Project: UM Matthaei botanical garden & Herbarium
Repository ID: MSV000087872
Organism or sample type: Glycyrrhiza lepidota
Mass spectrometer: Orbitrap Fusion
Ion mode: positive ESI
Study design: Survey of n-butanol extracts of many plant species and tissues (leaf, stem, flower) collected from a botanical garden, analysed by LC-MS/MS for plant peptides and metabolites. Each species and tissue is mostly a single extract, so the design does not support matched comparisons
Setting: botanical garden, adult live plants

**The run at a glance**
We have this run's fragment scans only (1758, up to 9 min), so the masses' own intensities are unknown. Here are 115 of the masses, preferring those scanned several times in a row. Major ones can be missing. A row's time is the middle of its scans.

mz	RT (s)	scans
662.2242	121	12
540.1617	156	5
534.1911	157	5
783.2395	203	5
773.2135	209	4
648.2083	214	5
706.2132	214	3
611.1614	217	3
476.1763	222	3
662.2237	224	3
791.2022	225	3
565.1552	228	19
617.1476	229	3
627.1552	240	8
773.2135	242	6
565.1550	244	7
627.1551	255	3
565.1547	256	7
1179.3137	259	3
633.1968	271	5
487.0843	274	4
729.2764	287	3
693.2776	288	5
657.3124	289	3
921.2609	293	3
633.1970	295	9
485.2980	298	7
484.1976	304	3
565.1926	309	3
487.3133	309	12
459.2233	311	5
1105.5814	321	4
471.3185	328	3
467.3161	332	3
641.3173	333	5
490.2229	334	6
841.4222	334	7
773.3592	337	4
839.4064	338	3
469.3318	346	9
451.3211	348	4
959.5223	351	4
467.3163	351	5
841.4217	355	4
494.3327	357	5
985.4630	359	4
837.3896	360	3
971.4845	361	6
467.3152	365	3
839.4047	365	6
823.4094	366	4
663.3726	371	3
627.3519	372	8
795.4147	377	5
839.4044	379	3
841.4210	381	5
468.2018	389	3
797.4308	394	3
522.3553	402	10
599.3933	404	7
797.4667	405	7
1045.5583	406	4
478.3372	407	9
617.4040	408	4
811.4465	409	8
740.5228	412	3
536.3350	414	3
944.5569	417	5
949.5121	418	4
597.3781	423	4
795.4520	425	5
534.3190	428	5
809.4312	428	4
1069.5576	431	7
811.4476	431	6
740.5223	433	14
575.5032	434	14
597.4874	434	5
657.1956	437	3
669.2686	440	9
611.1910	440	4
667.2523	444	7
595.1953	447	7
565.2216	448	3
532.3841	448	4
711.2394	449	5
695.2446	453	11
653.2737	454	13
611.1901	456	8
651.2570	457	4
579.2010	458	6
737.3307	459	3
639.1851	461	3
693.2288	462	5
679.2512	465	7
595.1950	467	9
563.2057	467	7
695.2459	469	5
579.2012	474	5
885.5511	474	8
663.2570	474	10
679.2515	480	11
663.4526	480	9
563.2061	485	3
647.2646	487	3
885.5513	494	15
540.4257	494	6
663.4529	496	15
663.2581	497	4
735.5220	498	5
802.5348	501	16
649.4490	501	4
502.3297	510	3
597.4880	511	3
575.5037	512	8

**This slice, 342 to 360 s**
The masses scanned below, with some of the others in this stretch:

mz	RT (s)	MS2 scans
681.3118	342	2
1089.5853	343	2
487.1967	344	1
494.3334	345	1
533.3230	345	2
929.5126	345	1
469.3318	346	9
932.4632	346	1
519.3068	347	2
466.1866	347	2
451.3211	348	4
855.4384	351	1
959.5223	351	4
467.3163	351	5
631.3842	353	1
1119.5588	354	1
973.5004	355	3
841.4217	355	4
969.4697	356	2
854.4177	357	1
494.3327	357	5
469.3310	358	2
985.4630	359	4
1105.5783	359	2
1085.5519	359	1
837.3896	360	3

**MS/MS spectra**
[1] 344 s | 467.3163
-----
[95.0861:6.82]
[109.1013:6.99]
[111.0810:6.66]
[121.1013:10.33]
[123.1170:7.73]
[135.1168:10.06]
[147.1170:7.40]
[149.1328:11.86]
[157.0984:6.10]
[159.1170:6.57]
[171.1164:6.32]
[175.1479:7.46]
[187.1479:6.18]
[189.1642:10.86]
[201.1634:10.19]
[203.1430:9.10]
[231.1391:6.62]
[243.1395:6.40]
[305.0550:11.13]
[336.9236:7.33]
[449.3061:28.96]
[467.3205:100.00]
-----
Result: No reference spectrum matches. No confident formula. Mass differences fit H2O to 449.3061. Low-mass fragments fit 171.1164 C13H15+, 159.1170 C12H15+, 149.1328 C11H17+, 147.1170 C11H15+, 135.1168 C10H15+, 123.1170 C9H15+, 121.1013 C9H13+, 111.0810 C7H11O+, 109.1013 C8H13+, 95.0861 C7H11+.

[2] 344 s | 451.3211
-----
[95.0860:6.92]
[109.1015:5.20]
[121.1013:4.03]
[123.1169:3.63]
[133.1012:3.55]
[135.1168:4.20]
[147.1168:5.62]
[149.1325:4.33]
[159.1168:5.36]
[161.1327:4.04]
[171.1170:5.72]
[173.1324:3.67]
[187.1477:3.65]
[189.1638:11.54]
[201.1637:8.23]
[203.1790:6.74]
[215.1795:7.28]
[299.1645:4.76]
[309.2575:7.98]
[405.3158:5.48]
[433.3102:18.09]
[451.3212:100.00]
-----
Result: Composition C30H43O3+; not identified further. Confidence 1.00.
Peak formulas, by exact mass:
- m/z 451.3212 C30H43O3+ precursor
- m/z 433.3102 C30H41O2+ (H2O lost)
- m/z 405.3158 C29H41O+ (CH2O2 lost)
- m/z 309.2575 C23H33+
- m/z 299.1645 C19H23O3+
- m/z 215.1795 C16H23+
- m/z 203.1790 C15H23+
- m/z 201.1637 C15H21+
- m/z 189.1638 C14H21+
- m/z 187.1477 C14H19+
- m/z 173.1324 C13H17+
- m/z 171.1170 C13H15+
- m/z 161.1327 C12H17+
- m/z 159.1168 C12H15+
- m/z 149.1325 C11H17+
- m/z 147.1168 C11H15+
- m/z 135.1168 C10H15+
- m/z 133.1012 C10H13+
- m/z 123.1169 C9H15+
- m/z 121.1013 C9H13+
- m/z 109.1015 C8H13+
- m/z 95.0860 C7H11+

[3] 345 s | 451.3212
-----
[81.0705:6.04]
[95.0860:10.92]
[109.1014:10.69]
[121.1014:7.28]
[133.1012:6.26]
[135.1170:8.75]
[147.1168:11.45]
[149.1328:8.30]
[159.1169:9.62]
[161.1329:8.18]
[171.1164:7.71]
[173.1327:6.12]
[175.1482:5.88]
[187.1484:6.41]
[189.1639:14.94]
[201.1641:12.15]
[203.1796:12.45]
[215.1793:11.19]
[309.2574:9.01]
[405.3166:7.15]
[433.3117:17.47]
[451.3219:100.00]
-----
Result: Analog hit: 3-Hydroxy-11-ursen-28,13-olide | CC1CCC23CCC4(C)C5(C)CCC6C(C)(C)C(O)CCC6(C)C5C=CC4(OC2=O)C3C1C | [M+H-H2O]+ | delta +13.9793 | +O -H2. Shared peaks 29, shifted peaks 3. Ion formula C30H43O3+. The formula is firmer than the structure.
Peak formulas, by exact mass:
- m/z 451.3219 C30H43O3+ precursor
- m/z 405.3166 C29H41O+ (CH2O2 lost)
- m/z 215.1793 C16H23+
- m/z 203.1796 C15H23+
- m/z 201.1641 C15H21+
- m/z 189.1639 C14H21+
- m/z 187.1484 C14H19+
- m/z 175.1482 C13H19+
- m/z 173.1327 C13H17+
- m/z 171.1164 C13H15+
- m/z 161.1329 C12H17+
- m/z 159.1169 C12H15+
- m/z 149.1328 C11H17+
- m/z 147.1168 C11H15+
- m/z 135.1170 C10H15+
- m/z 133.1012 C10H13+
- m/z 121.1014 C9H13+
- m/z 109.1014 C8H13+
- m/z 95.0860 C7H11+
- m/z 81.0705 C6H9+

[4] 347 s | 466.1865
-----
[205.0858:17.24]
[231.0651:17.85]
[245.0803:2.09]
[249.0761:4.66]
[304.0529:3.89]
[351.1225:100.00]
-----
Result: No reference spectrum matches. Candidate ion formulas, none certain: C26H28NO7+, score 0.76. Top candidate: [M+H]+ of C26H27NO7. Under C26H28NO7+: fragment formulas: 351.1225 C21H19O5+, 249.0761 C13H13O5+, 231.0651 C13H11O4+, 205.0858 C12H13O3+.

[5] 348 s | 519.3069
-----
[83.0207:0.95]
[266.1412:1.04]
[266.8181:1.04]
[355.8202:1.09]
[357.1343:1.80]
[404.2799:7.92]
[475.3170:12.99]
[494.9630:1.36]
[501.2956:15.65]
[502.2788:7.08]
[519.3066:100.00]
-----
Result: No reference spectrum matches. Candidate ion formulas, none certain: C28H43N2O7+, score 0.75. Under C28H43N2O7+: fragments: 502.2788 C28H40NO7+, 501.2956 C28H41N2O6+, 475.3170 C27H43N2O5+, 404.2799 C24H38NO4+. Mass differences fit NH3 to 502.2788, H2O to 501.2956, CO2 to 475.3170.

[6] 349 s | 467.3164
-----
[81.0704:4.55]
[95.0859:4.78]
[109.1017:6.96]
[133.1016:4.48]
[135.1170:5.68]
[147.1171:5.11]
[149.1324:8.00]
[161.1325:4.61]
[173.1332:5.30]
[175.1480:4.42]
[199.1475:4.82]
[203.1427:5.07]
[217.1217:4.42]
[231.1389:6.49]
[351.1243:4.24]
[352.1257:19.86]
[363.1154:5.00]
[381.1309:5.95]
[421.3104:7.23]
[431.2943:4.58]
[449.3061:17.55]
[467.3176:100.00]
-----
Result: Ion formula probably C30H43O4+. Confidence 0.80.
Peak formulas, by exact mass:
- m/z 467.3176 C30H43O4+ precursor
- m/z 449.3061 C30H41O3+ (H2O lost)
- m/z 431.2943 C30H39O2+ (2 H2O lost)
- m/z 421.3104 C29H41O2+ (CH2O2 lost)
- m/z 231.1389 C15H19O2+
- m/z 217.1217 C14H17O2+
- m/z 203.1427 C14H19O+
- m/z 199.1475 C15H19+
- m/z 175.1480 C13H19+
- m/z 173.1332 C13H17+
- m/z 161.1325 C12H17+
- m/z 149.1324 C11H17+
- m/z 147.1171 C11H15+
- m/z 135.1170 C10H15+
- m/z 133.1016 C10H13+
- m/z 109.1017 C8H13+
- m/z 95.0859 C7H11+
- m/z 81.0704 C6H9+

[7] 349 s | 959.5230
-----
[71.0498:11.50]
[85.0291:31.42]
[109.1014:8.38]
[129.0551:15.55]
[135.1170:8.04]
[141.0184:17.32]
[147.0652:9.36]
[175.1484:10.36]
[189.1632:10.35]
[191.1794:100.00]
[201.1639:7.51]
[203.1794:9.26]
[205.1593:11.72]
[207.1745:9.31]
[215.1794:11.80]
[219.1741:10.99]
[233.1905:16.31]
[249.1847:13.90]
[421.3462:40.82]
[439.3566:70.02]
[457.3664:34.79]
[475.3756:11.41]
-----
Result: Likely formula C48H78O19 ([M+H]+, ion C48H79O19+). Confidence 0.96.
Structure candidates for C48H78O19 [M+H]+, most likely first:
- CC1OC(OC2C(OC3C(OC4CCC5(C)C(CCC6(C)C5CC=C5C7CC(C)(CO)CC(O)C7(C)CCC56C)C4(C)CO)OC(C(=O)O)C(O)C3O)OC(CO)C(O)C2O)C(O)C(O)C1O (0.20)
- soyasaponin A3, CC1OC(OC2C(OC3C(OC4CCC5(C)C(CCC6(C)C5CC=C5C7CC(C)(C)C(O)C(O)C7(C)CCC56C)C4(C)CO)OC(C(=O)O)C(O)C3O)OC(CO)C(O)C2O)C(O)C(O)C1O (0.10)
- none of these (0.70)
Peak formulas, by exact mass:
- m/z 475.3756 C30H51O4+
- m/z 457.3664 C30H49O3+
- m/z 439.3566 C30H47O2+
- m/z 421.3462 C30H45O+
- m/z 249.1847 C16H25O2+
- m/z 233.1905 C16H25O+
- m/z 219.1741 C15H23O+
- m/z 215.1794 C16H23+
- m/z 207.1745 C14H23O+
- m/z 205.1593 C14H21O+
- m/z 203.1794 C15H23+
- m/z 201.1639 C15H21+
- m/z 191.1794 C14H23+
- m/z 189.1632 C14H21+
- m/z 175.1484 C13H19+
- m/z 147.0652 C6H11O4+
- m/z 141.0184 C6H5O4+
- m/z 135.1170 C10H15+
- m/z 129.0551 C6H9O3+
- m/z 109.1014 C8H13+
- m/z 85.0291 C4H5O2+
- m/z 71.0498 C4H7O+

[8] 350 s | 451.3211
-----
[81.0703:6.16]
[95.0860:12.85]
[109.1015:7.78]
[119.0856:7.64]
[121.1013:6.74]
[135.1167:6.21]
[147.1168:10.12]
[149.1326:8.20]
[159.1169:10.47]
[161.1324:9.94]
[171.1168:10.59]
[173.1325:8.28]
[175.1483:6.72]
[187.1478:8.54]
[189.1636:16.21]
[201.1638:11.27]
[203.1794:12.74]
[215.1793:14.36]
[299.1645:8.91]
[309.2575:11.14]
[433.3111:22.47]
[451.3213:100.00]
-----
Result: Level 3: related to the [M+H-H2O]+ ion of 3-Hydroxy-11-ursen-28,13-olide, CC1CCC23CCC4(C)C5(C)CCC6C(C)(C)C(O)CCC6(C)C5C=CC4(OC2=O)C3C1C, with +O -H2 (+13.9793 Da). 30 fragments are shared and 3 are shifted. Ion formula C30H43O3+. The formula is firmer than the structure.
Peak formulas, by exact mass:
- m/z 451.3213 C30H43O3+ precursor
- m/z 215.1793 C16H23+
- m/z 203.1794 C15H23+
- m/z 201.1638 C15H21+
- m/z 189.1636 C14H21+
- m/z 187.1478 C14H19+
- m/z 175.1483 C13H19+
- m/z 173.1325 C13H17+
- m/z 171.1168 C13H15+
- m/z 161.1324 C12H17+
- m/z 159.1169 C12H15+
- m/z 149.1326 C11H17+
- m/z 147.1168 C11H15+
- m/z 135.1167 C10H15+
- m/z 121.1013 C9H13+
- m/z 119.0856 C9H11+
- m/z 109.1015 C8H13+
- m/z 95.0860 C7H11+
- m/z 81.0703 C6H9+

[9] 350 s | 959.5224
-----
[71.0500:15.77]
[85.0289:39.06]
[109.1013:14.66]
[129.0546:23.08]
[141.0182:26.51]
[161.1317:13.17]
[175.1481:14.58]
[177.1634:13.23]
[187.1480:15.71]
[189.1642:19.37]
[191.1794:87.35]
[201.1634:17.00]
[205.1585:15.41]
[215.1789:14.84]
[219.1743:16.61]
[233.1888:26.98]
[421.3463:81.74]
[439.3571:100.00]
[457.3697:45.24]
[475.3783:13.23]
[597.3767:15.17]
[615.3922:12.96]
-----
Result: Likely formula C48H78O19 ([M+H]+, ion C48H79O19+). Confidence 0.97.
Structure candidates for C48H78O19 [M+H]+, most likely first:
- CC1OC(OC2C(OC3C(OC4CCC5(C)C(CCC6(C)C5CC=C5C7CC(C)(CO)CC(O)C7(C)CCC56C)C4(C)CO)OC(C(=O)O)C(O)C3O)OC(CO)C(O)C2O)C(O)C(O)C1O (0.20)
- soyasaponin A3, CC1OC(OC2C(OC3C(OC4CCC5(C)C(CCC6(C)C5CC=C5C7CC(C)(C)C(O)C(O)C7(C)CCC56C)C4(C)CO)OC(C(=O)O)C(O)C3O)OC(CO)C(O)C2O)C(O)C(O)C1O (0.10)
- none of these (0.70)
Peak formulas, by exact mass:
- m/z 597.3767 C36H53O7+
- m/z 475.3783 C30H51O4+
- m/z 457.3697 C30H49O3+
- m/z 439.3571 C30H47O2+
- m/z 421.3463 C30H45O+
- m/z 233.1888 C16H25O+
- m/z 219.1743 C15H23O+
- m/z 215.1789 C16H23+
- m/z 205.1585 C14H21O+
- m/z 201.1634 C15H21+
- m/z 191.1794 C14H23+
- m/z 189.1642 C14H21+
- m/z 187.1480 C14H19+
- m/z 177.1634 C13H21+
- m/z 175.1481 C13H19+
- m/z 161.1317 C12H17+
- m/z 141.0182 C6H5O4+
- m/z 129.0546 C6H9O3+
- m/z 109.1013 C8H13+
- m/z 85.0289 C4H5O2+
- m/z 71.0500 C4H7O+

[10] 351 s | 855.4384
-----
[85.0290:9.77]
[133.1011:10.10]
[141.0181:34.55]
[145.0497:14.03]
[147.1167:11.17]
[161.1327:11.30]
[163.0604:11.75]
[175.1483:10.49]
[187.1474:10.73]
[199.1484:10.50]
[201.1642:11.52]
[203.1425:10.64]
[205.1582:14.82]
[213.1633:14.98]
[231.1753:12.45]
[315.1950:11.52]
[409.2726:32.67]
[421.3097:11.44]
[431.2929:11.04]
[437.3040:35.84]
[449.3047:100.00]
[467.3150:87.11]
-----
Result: Ion formula probably C43H67O17+. Confidence 0.81.
Peak formulas, by exact mass:
- m/z 467.3150 C30H43O4+
- m/z 449.3047 C30H41O3+
- m/z 437.3040 C29H41O3+
- m/z 431.2929 C30H39O2+
- m/z 421.3097 C29H41O2+
- m/z 409.2726 C27H37O3+
- m/z 315.1950 C20H27O3+
- m/z 231.1753 C16H23O+
- m/z 213.1633 C16H21+
- m/z 205.1582 C14H21O+
- m/z 203.1425 C14H19O+
- m/z 201.1642 C15H21+
- m/z 199.1484 C15H19+
- m/z 187.1474 C14H19+
- m/z 175.1483 C13H19+
- m/z 163.0604 C6H11O5+
- m/z 161.1327 C12H17+
- m/z 147.1167 C11H15+
- m/z 145.0497 C6H9O4+
- m/z 141.0181 C6H5O4+
- m/z 133.1011 C10H13+
- m/z 85.0290 C4H5O2+

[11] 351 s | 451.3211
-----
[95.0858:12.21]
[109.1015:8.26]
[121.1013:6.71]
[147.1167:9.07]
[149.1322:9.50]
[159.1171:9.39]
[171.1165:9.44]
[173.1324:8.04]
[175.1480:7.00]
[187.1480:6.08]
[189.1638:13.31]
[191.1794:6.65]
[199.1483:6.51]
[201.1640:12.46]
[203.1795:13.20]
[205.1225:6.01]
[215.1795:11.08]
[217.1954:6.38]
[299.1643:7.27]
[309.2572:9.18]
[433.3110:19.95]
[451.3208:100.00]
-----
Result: Composition C30H43O3+; not identified further. Confidence 1.00.
Peak formulas, by exact mass:
- m/z 451.3208 C30H43O3+ precursor
- m/z 433.3110 C30H41O2+ (H2O lost)
- m/z 309.2572 C23H33+
- m/z 299.1643 C19H23O3+
- m/z 217.1954 C16H25+
- m/z 215.1795 C16H23+
- m/z 205.1225 C13H17O2+
- m/z 203.1795 C15H23+
- m/z 201.1640 C15H21+
- m/z 199.1483 C15H19+
- m/z 191.1794 C14H23+
- m/z 189.1638 C14H21+
- m/z 187.1480 C14H19+
- m/z 175.1480 C13H19+
- m/z 173.1324 C13H17+
- m/z 171.1165 C13H15+
- m/z 159.1171 C12H15+
- m/z 149.1322 C11H17+
- m/z 147.1167 C11H15+
- m/z 121.1013 C9H13+
- m/z 109.1015 C8H13+
- m/z 95.0858 C7H11+

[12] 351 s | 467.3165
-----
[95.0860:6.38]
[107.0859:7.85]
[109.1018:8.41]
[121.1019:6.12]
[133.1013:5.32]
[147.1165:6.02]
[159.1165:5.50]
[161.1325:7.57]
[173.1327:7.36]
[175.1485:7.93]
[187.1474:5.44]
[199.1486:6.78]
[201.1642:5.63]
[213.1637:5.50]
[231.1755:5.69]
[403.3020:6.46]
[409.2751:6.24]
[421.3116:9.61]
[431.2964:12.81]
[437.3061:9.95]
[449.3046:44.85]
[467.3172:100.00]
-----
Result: Composition C30H43O4+; not identified further. May be an in-source fragment. Confidence 0.99.
Peak formulas, by exact mass:
- m/z 467.3172 C30H43O4+ precursor
- m/z 449.3046 C30H41O3+ (H2O lost)
- m/z 437.3061 C29H41O3+ (CH2O lost)
- m/z 431.2964 C30H39O2+ (2 H2O lost)
- m/z 421.3116 C29H41O2+ (CH2O2 lost)
- m/z 409.2751 C27H37O3+ (C3H6O lost)
- m/z 403.3020 C29H39O+ (CH2O2 + H2O lost)
- m/z 231.1755 C16H23O+
- m/z 213.1637 C16H21+
- m/z 201.1642 C15H21+
- m/z 199.1486 C15H19+
- m/z 187.1474 C14H19+
- m/z 175.1485 C13H19+
- m/z 173.1327 C13H17+
- m/z 161.1325 C12H17+
- m/z 159.1165 C12H15+
- m/z 147.1165 C11H15+
- m/z 133.1013 C10H13+
- m/z 121.1019 C9H13+
- m/z 109.1018 C8H13+
- m/z 107.0859 C8H11+
- m/z 95.0860 C7H11+

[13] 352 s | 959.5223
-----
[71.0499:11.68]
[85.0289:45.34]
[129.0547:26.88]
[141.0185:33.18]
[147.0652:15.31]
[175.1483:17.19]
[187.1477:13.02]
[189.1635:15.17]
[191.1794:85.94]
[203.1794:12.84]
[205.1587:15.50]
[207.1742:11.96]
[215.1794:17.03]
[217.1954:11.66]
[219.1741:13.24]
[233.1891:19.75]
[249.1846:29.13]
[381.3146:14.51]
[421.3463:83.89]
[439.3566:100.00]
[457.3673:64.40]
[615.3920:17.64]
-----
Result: Likely formula C48H78O19 ([M+H]+, ion C48H79O19+). Confidence 0.97.
Structure candidates for C48H78O19 [M+H]+, most likely first:
- CC1OC(OC2C(OC3C(OC4CCC5(C)C(CCC6(C)C5CC=C5C7CC(C)(CO)CC(O)C7(C)CCC56C)C4(C)CO)OC(C(=O)O)C(O)C3O)OC(CO)C(O)C2O)C(O)C(O)C1O (0.20)
- soyasaponin A3, CC1OC(OC2C(OC3C(OC4CCC5(C)C(CCC6(C)C5CC=C5C7CC(C)(C)C(O)C(O)C7(C)CCC56C)C4(C)CO)OC(C(=O)O)C(O)C3O)OC(CO)C(O)C2O)C(O)C(O)C1O (0.10)
- none of these (0.70)
Peak formulas, by exact mass:
- m/z 457.3673 C30H49O3+
- m/z 439.3566 C30H47O2+
- m/z 421.3463 C30H45O+
- m/z 381.3146 C27H41O+
- m/z 249.1846 C16H25O2+
- m/z 233.1891 C16H25O+
- m/z 219.1741 C15H23O+
- m/z 217.1954 C16H25+
- m/z 215.1794 C16H23+
- m/z 207.1742 C14H23O+
- m/z 205.1587 C14H21O+
- m/z 203.1794 C15H23+
- m/z 191.1794 C14H23+
- m/z 189.1635 C14H21+
- m/z 187.1477 C14H19+
- m/z 175.1483 C13H19+
- m/z 147.0652 C6H11O4+
- m/z 141.0185 C6H5O4+
- m/z 129.0547 C6H9O3+
- m/z 85.0289 C4H5O2+
- m/z 71.0499 C4H7O+

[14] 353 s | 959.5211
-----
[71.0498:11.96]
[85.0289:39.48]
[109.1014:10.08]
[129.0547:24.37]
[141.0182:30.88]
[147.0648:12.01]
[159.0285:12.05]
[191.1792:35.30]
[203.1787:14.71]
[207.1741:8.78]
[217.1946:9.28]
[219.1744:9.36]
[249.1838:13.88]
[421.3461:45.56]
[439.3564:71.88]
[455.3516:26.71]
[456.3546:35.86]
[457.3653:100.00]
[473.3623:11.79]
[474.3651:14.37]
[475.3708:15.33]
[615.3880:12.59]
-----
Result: Likely formula C48H78O19 ([M+H]+, ion C48H79O19+). Confidence 0.95.
Structure candidates for C48H78O19 [M+H]+, most likely first:
- CC1OC(OC2C(OC3C(OC4CCC5(C)C(CCC6(C)C5CC=C5C7CC(C)(CO)CC(O)C7(C)CCC56C)C4(C)CO)OC(C(=O)O)C(O)C3O)OC(CO)C(O)C2O)C(O)C(O)C1O (0.20)
- soyasaponin A3, CC1OC(OC2C(OC3C(OC4CCC5(C)C(CCC6(C)C5CC=C5C7CC(C)(C)C(O)C(O)C7(C)CCC56C)C4(C)CO)OC(C(=O)O)C(O)C3O)OC(CO)C(O)C2O)C(O)C(O)C1O (0.10)
- none of these (0.70)
Peak formulas, by exact mass:
- m/z 615.3880 C36H55O8+
- m/z 473.3623 C30H49O4+
- m/z 457.3653 C30H49O3+
- m/z 455.3516 C30H47O3+
- m/z 439.3564 C30H47O2+
- m/z 421.3461 C30H45O+
- m/z 249.1838 C16H25O2+
- m/z 219.1744 C15H23O+
- m/z 217.1946 C16H25+
- m/z 207.1741 C14H23O+
- m/z 203.1787 C15H23+
- m/z 191.1792 C14H23+
- m/z 159.0285 C6H7O5+
- m/z 147.0648 C6H11O4+
- m/z 141.0182 C6H5O4+
- m/z 129.0547 C6H9O3+
- m/z 109.1014 C8H13+
- m/z 85.0289 C4H5O2+
- m/z 71.0498 C4H7O+

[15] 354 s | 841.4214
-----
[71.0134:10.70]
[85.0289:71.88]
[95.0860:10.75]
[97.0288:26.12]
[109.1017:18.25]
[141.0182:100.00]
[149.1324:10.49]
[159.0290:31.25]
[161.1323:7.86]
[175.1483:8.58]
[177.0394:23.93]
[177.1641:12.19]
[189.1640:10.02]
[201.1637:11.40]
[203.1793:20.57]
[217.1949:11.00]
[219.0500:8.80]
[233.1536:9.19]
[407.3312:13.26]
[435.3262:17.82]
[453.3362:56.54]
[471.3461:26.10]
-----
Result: Likely formula C42H64O17 ([M+H]+, ion C42H65O17+). Confidence 0.96.
Peak formulas, by exact mass:
- m/z 471.3461 C30H47O4+
- m/z 453.3362 C30H45O3+
- m/z 435.3262 C30H43O2+
- m/z 407.3312 C29H43O+
- m/z 233.1536 C15H21O2+
- m/z 219.0500 C8H11O7+
- m/z 217.1949 C16H25+
- m/z 203.1793 C15H23+
- m/z 201.1637 C15H21+
- m/z 189.1640 C14H21+
- m/z 177.1641 C13H21+
- m/z 177.0394 C6H9O6+
- m/z 175.1483 C13H19+
- m/z 161.1323 C12H17+
- m/z 159.0290 C6H7O5+
- m/z 149.1324 C11H17+
- m/z 141.0182 C6H5O4+
- m/z 109.1017 C8H13+
- m/z 97.0288 C5H5O2+
- m/z 95.0860 C7H11+
- m/z 85.0289 C4H5O2+
- m/z 71.0134 C3H3O2+

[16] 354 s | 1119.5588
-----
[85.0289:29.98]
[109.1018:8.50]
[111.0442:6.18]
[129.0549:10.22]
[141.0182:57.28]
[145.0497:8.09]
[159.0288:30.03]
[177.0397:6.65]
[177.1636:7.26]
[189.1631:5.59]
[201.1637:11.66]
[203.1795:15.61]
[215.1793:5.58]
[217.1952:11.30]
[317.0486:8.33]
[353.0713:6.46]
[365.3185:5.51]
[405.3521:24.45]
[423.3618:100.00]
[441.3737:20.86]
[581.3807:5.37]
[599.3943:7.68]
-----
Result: Likely formula C54H86O24 ([M+H]+, ion C54H87O24+). Confidence 0.93. Class: Prenol lipids.
Peak formulas, by exact mass:
- m/z 441.3737 C30H49O2+
- m/z 423.3618 C30H47O+
- m/z 405.3521 C30H45+
- m/z 365.3185 C27H41+
- m/z 353.0713 C12H17O12+
- m/z 317.0486 C12H13O10+
- m/z 217.1952 C16H25+
- m/z 215.1793 C16H23+
- m/z 203.1795 C15H23+
- m/z 201.1637 C15H21+
- m/z 189.1631 C14H21+
- m/z 177.1636 C13H21+
- m/z 177.0397 C6H9O6+
- m/z 159.0288 C6H7O5+
- m/z 145.0497 C6H9O4+
- m/z 141.0182 C6H5O4+
- m/z 129.0549 C6H9O3+
- m/z 111.0442 C6H7O2+
- m/z 109.1018 C8H13+
- m/z 85.0289 C4H5O2+

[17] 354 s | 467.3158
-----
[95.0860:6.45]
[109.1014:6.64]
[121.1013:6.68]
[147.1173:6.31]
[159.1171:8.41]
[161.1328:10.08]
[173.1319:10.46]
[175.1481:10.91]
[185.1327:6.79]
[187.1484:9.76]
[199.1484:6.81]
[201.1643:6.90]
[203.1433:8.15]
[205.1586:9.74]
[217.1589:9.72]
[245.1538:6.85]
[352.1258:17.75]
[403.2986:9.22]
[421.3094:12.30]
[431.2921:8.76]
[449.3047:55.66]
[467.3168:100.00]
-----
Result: Composition C30H43O4+; not identified further. May be an in-source fragment. Confidence 0.98.
Peak formulas, by exact mass:
- m/z 467.3168 C30H43O4+ precursor
- m/z 449.3047 C30H41O3+ (H2O lost)
- m/z 431.2921 C30H39O2+ (2 H2O lost)
- m/z 421.3094 C29H41O2+ (CH2O2 lost)
- m/z 403.2986 C29H39O+ (CH2O2 + H2O lost)
- m/z 245.1538 C16H21O2+
- m/z 217.1589 C15H21O+
- m/z 205.1586 C14H21O+
- m/z 203.1433 C14H19O+
- m/z 201.1643 C15H21+
- m/z 199.1484 C15H19+
- m/z 187.1484 C14H19+
- m/z 185.1327 C14H17+
- m/z 175.1481 C13H19+
- m/z 173.1319 C13H17+
- m/z 161.1328 C12H17+
- m/z 159.1171 C12H15+
- m/z 147.1173 C11H15+
- m/z 121.1013 C9H13+
- m/z 109.1014 C8H13+
- m/z 95.0860 C7H11+

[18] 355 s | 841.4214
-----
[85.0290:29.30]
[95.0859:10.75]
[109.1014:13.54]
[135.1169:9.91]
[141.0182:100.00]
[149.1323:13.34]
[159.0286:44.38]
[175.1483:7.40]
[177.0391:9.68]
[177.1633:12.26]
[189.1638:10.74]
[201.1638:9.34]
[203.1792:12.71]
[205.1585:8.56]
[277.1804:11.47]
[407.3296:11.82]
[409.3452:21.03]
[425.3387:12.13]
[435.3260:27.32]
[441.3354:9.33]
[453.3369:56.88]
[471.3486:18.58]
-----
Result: Likely formula C42H64O17 ([M+H]+, ion C42H65O17+). Confidence 0.97.
Peak formulas, by exact mass:
- m/z 471.3486 C30H47O4+
- m/z 453.3369 C30H45O3+
- m/z 441.3354 C29H45O3+
- m/z 435.3260 C30H43O2+
- m/z 409.3452 C29H45O+
- m/z 407.3296 C29H43O+
- m/z 277.1804 C17H25O3+
- m/z 205.1585 C14H21O+
- m/z 203.1792 C15H23+
- m/z 201.1638 C15H21+
- m/z 189.1638 C14H21+
- m/z 177.1633 C13H21+
- m/z 177.0391 C6H9O6+
- m/z 175.1483 C13H19+
- m/z 159.0286 C6H7O5+
- m/z 149.1323 C11H17+
- m/z 141.0182 C6H5O4+
- m/z 135.1169 C10H15+
- m/z 109.1014 C8H13+
- m/z 95.0859 C7H11+
- m/z 85.0290 C4H5O2+

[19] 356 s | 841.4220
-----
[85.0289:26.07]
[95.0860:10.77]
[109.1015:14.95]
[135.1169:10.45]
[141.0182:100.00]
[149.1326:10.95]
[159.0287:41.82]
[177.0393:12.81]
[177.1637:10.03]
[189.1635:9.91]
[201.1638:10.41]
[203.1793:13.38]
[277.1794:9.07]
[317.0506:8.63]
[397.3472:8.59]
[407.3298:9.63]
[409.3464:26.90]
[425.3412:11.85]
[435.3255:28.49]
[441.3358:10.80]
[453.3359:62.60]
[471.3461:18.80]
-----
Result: [M+H]+ of C42H64O17; a weak lead is CC12CCC3(C)C(=CCC4C5(C)CCC(OC6OC(C(=O)O)C(O)C(O)C6OC6OC(C(=O)O)C(O)C(O)C6O)C(C)(CO)C5CCC43C)C1CC(C)(C(=O)O)C(O)C2 or something close to it. Confidence 0.50.
Peak formulas, by exact mass:
- m/z 471.3461 C30H47O4+
- m/z 453.3359 C30H45O3+
- m/z 441.3358 C29H45O3+
- m/z 435.3255 C30H43O2+
- m/z 425.3412 C29H45O2+
- m/z 409.3464 C29H45O+
- m/z 407.3298 C29H43O+
- m/z 397.3472 C28H45O+
- m/z 317.0506 C12H13O10+
- m/z 277.1794 C17H25O3+
- m/z 203.1793 C15H23+
- m/z 201.1638 C15H21+
- m/z 189.1635 C14H21+
- m/z 177.1637 C13H21+
- m/z 177.0393 C6H9O6+
- m/z 159.0287 C6H7O5+
- m/z 149.1326 C11H17+
- m/z 141.0182 C6H5O4+
- m/z 135.1169 C10H15+
- m/z 109.1015 C8H13+
- m/z 95.0860 C7H11+
- m/z 85.0289 C4H5O2+

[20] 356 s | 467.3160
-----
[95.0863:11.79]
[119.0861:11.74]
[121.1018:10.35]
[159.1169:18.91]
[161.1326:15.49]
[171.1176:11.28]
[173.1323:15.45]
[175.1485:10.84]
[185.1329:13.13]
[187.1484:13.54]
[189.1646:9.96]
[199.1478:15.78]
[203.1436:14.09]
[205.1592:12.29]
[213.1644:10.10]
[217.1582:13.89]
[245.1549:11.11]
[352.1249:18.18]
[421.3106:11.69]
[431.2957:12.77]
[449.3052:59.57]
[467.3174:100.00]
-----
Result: Ion formula probably C30H43O4+. May be an in-source fragment. Confidence 0.77.
Peak formulas, by exact mass:
- m/z 467.3174 C30H43O4+ precursor
- m/z 449.3052 C30H41O3+ (H2O lost)
- m/z 431.2957 C30H39O2+ (2 H2O lost)
- m/z 421.3106 C29H41O2+ (CH2O2 lost)
- m/z 245.1549 C16H21O2+
- m/z 217.1582 C15H21O+
- m/z 213.1644 C16H21+
- m/z 205.1592 C14H21O+
- m/z 203.1436 C14H19O+
- m/z 199.1478 C15H19+
- m/z 189.1646 C14H21+
- m/z 187.1484 C14H19+
- m/z 185.1329 C14H17+
- m/z 175.1485 C13H19+
- m/z 173.1323 C13H17+
- m/z 171.1176 C13H15+
- m/z 161.1326 C12H17+
- m/z 159.1169 C12H15+
- m/z 121.1018 C9H13+
- m/z 119.0861 C9H11+
- m/z 95.0863 C7H11+

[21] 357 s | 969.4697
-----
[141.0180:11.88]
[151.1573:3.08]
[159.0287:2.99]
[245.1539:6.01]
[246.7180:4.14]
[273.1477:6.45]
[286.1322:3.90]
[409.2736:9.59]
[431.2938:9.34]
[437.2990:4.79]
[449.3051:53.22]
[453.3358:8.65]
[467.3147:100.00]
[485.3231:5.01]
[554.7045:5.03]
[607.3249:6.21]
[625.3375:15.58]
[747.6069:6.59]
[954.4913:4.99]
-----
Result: Likely formula C48H72O20 ([M+H]+, ion C48H73O20+). Confidence 0.72.
Peak formulas, by exact mass:
- m/z 625.3375 C36H49O9+
- m/z 607.3249 C36H47O8+
- m/z 467.3147 C30H43O4+
- m/z 453.3358 C30H45O3+
- m/z 449.3051 C30H41O3+
- m/z 431.2938 C30H39O2+
- m/z 409.2736 C27H37O3+
- m/z 273.1477 C17H21O3+
- m/z 245.1539 C16H21O2+
- m/z 141.0180 C6H5O4+

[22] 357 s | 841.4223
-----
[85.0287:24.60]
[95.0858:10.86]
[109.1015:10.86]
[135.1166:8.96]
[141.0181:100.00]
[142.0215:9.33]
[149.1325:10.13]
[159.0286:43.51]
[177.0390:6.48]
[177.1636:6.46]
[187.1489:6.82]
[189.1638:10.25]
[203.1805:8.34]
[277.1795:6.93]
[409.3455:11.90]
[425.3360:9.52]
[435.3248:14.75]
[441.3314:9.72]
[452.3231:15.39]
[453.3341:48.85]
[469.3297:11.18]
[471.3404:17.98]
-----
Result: Likely formula C42H64O17 ([M+H]+, ion C42H65O17+). Confidence 0.94.
Peak formulas, by exact mass:
- m/z 469.3297 C30H45O4+
- m/z 453.3341 C30H45O3+
- m/z 435.3248 C30H43O2+
- m/z 409.3455 C29H45O+
- m/z 277.1795 C17H25O3+
- m/z 203.1805 C15H23+
- m/z 189.1638 C14H21+
- m/z 187.1489 C14H19+
- m/z 177.1636 C13H21+
- m/z 177.0390 C6H9O6+
- m/z 159.0286 C6H7O5+
- m/z 149.1325 C11H17+
- m/z 141.0181 C6H5O4+
- m/z 135.1166 C10H15+
- m/z 109.1015 C8H13+
- m/z 95.0858 C7H11+
- m/z 85.0287 C4H5O2+

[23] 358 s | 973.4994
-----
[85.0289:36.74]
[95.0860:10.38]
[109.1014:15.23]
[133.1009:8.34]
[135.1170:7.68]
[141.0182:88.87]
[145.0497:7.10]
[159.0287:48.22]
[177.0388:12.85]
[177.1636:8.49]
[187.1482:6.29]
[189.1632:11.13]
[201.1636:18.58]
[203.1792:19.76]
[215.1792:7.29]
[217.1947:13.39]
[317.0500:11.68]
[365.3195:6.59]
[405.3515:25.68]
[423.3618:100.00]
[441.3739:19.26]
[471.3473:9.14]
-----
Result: Likely formula C48H76O20 ([M+H]+, ion C48H77O20+). Confidence 0.97.
Peak formulas, by exact mass:
- m/z 471.3473 C30H47O4+
- m/z 441.3739 C30H49O2+
- m/z 423.3618 C30H47O+
- m/z 405.3515 C30H45+
- m/z 365.3195 C27H41+
- m/z 317.0500 C12H13O10+
- m/z 217.1947 C16H25+
- m/z 215.1792 C16H23+
- m/z 203.1792 C15H23+
- m/z 201.1636 C15H21+
- m/z 189.1632 C14H21+
- m/z 187.1482 C14H19+
- m/z 177.1636 C13H21+
- m/z 177.0388 C6H9O6+
- m/z 159.0287 C6H7O5+
- m/z 145.0497 C6H9O4+
- m/z 141.0182 C6H5O4+
- m/z 135.1170 C10H15+
- m/z 133.1009 C10H13+
- m/z 109.1014 C8H13+
- m/z 95.0860 C7H11+
- m/z 85.0289 C4H5O2+

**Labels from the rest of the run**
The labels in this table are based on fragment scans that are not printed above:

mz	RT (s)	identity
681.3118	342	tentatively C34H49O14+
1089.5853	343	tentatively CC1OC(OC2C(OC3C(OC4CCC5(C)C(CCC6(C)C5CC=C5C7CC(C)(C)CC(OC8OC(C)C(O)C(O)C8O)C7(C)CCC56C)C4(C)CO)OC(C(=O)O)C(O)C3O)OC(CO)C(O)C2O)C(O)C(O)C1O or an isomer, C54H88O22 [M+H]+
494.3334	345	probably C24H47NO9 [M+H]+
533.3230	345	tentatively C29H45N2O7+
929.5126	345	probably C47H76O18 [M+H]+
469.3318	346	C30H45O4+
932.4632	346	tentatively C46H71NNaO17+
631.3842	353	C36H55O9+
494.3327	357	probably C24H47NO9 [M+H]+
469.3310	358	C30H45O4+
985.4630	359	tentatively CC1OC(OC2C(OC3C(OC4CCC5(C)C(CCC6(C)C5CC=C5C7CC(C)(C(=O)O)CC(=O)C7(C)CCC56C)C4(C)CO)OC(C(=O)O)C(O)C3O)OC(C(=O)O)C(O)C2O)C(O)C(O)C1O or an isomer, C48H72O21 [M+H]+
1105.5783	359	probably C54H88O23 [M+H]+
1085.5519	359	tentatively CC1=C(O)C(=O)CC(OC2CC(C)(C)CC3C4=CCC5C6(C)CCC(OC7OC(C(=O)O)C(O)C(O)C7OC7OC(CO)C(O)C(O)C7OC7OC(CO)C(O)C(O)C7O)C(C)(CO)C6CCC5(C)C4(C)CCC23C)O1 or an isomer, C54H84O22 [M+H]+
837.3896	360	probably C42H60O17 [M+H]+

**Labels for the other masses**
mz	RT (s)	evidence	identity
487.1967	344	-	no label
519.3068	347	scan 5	no label
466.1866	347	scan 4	no label
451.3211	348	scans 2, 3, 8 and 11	C30H43O3+
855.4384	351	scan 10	tentatively C43H67O17+
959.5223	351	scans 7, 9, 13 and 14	probably C48H78O19 [M+H]+
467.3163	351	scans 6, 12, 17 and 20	tentatively C30H43O4+
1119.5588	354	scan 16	probably C54H86O24 [M+H]+
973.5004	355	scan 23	probably C48H76O20 [M+H]+
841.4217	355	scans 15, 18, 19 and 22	tentatively CC12CCC3(C)C(=CCC4C5(C)CCC(OC6OC(C(=O)O)C(O)C(O)C6OC6OC(C(=O)O)C(O)C(O)C6O)C(C)(CO)C5CCC43C)C1CC(C)(C(=O)O)C(O)C2 or an isomer, C42H64O17 [M+H]+
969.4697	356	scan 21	probably C48H72O20 [M+H]+
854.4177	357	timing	probably [M+NH4]+ of the molecule that gives 837.3896 (C42H60O17)

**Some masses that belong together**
- At 360 s, 2 masses probably come from one molecule, C42H60O17: 837.3896 [M+H]+ and 854.4177 [M+NH4]+.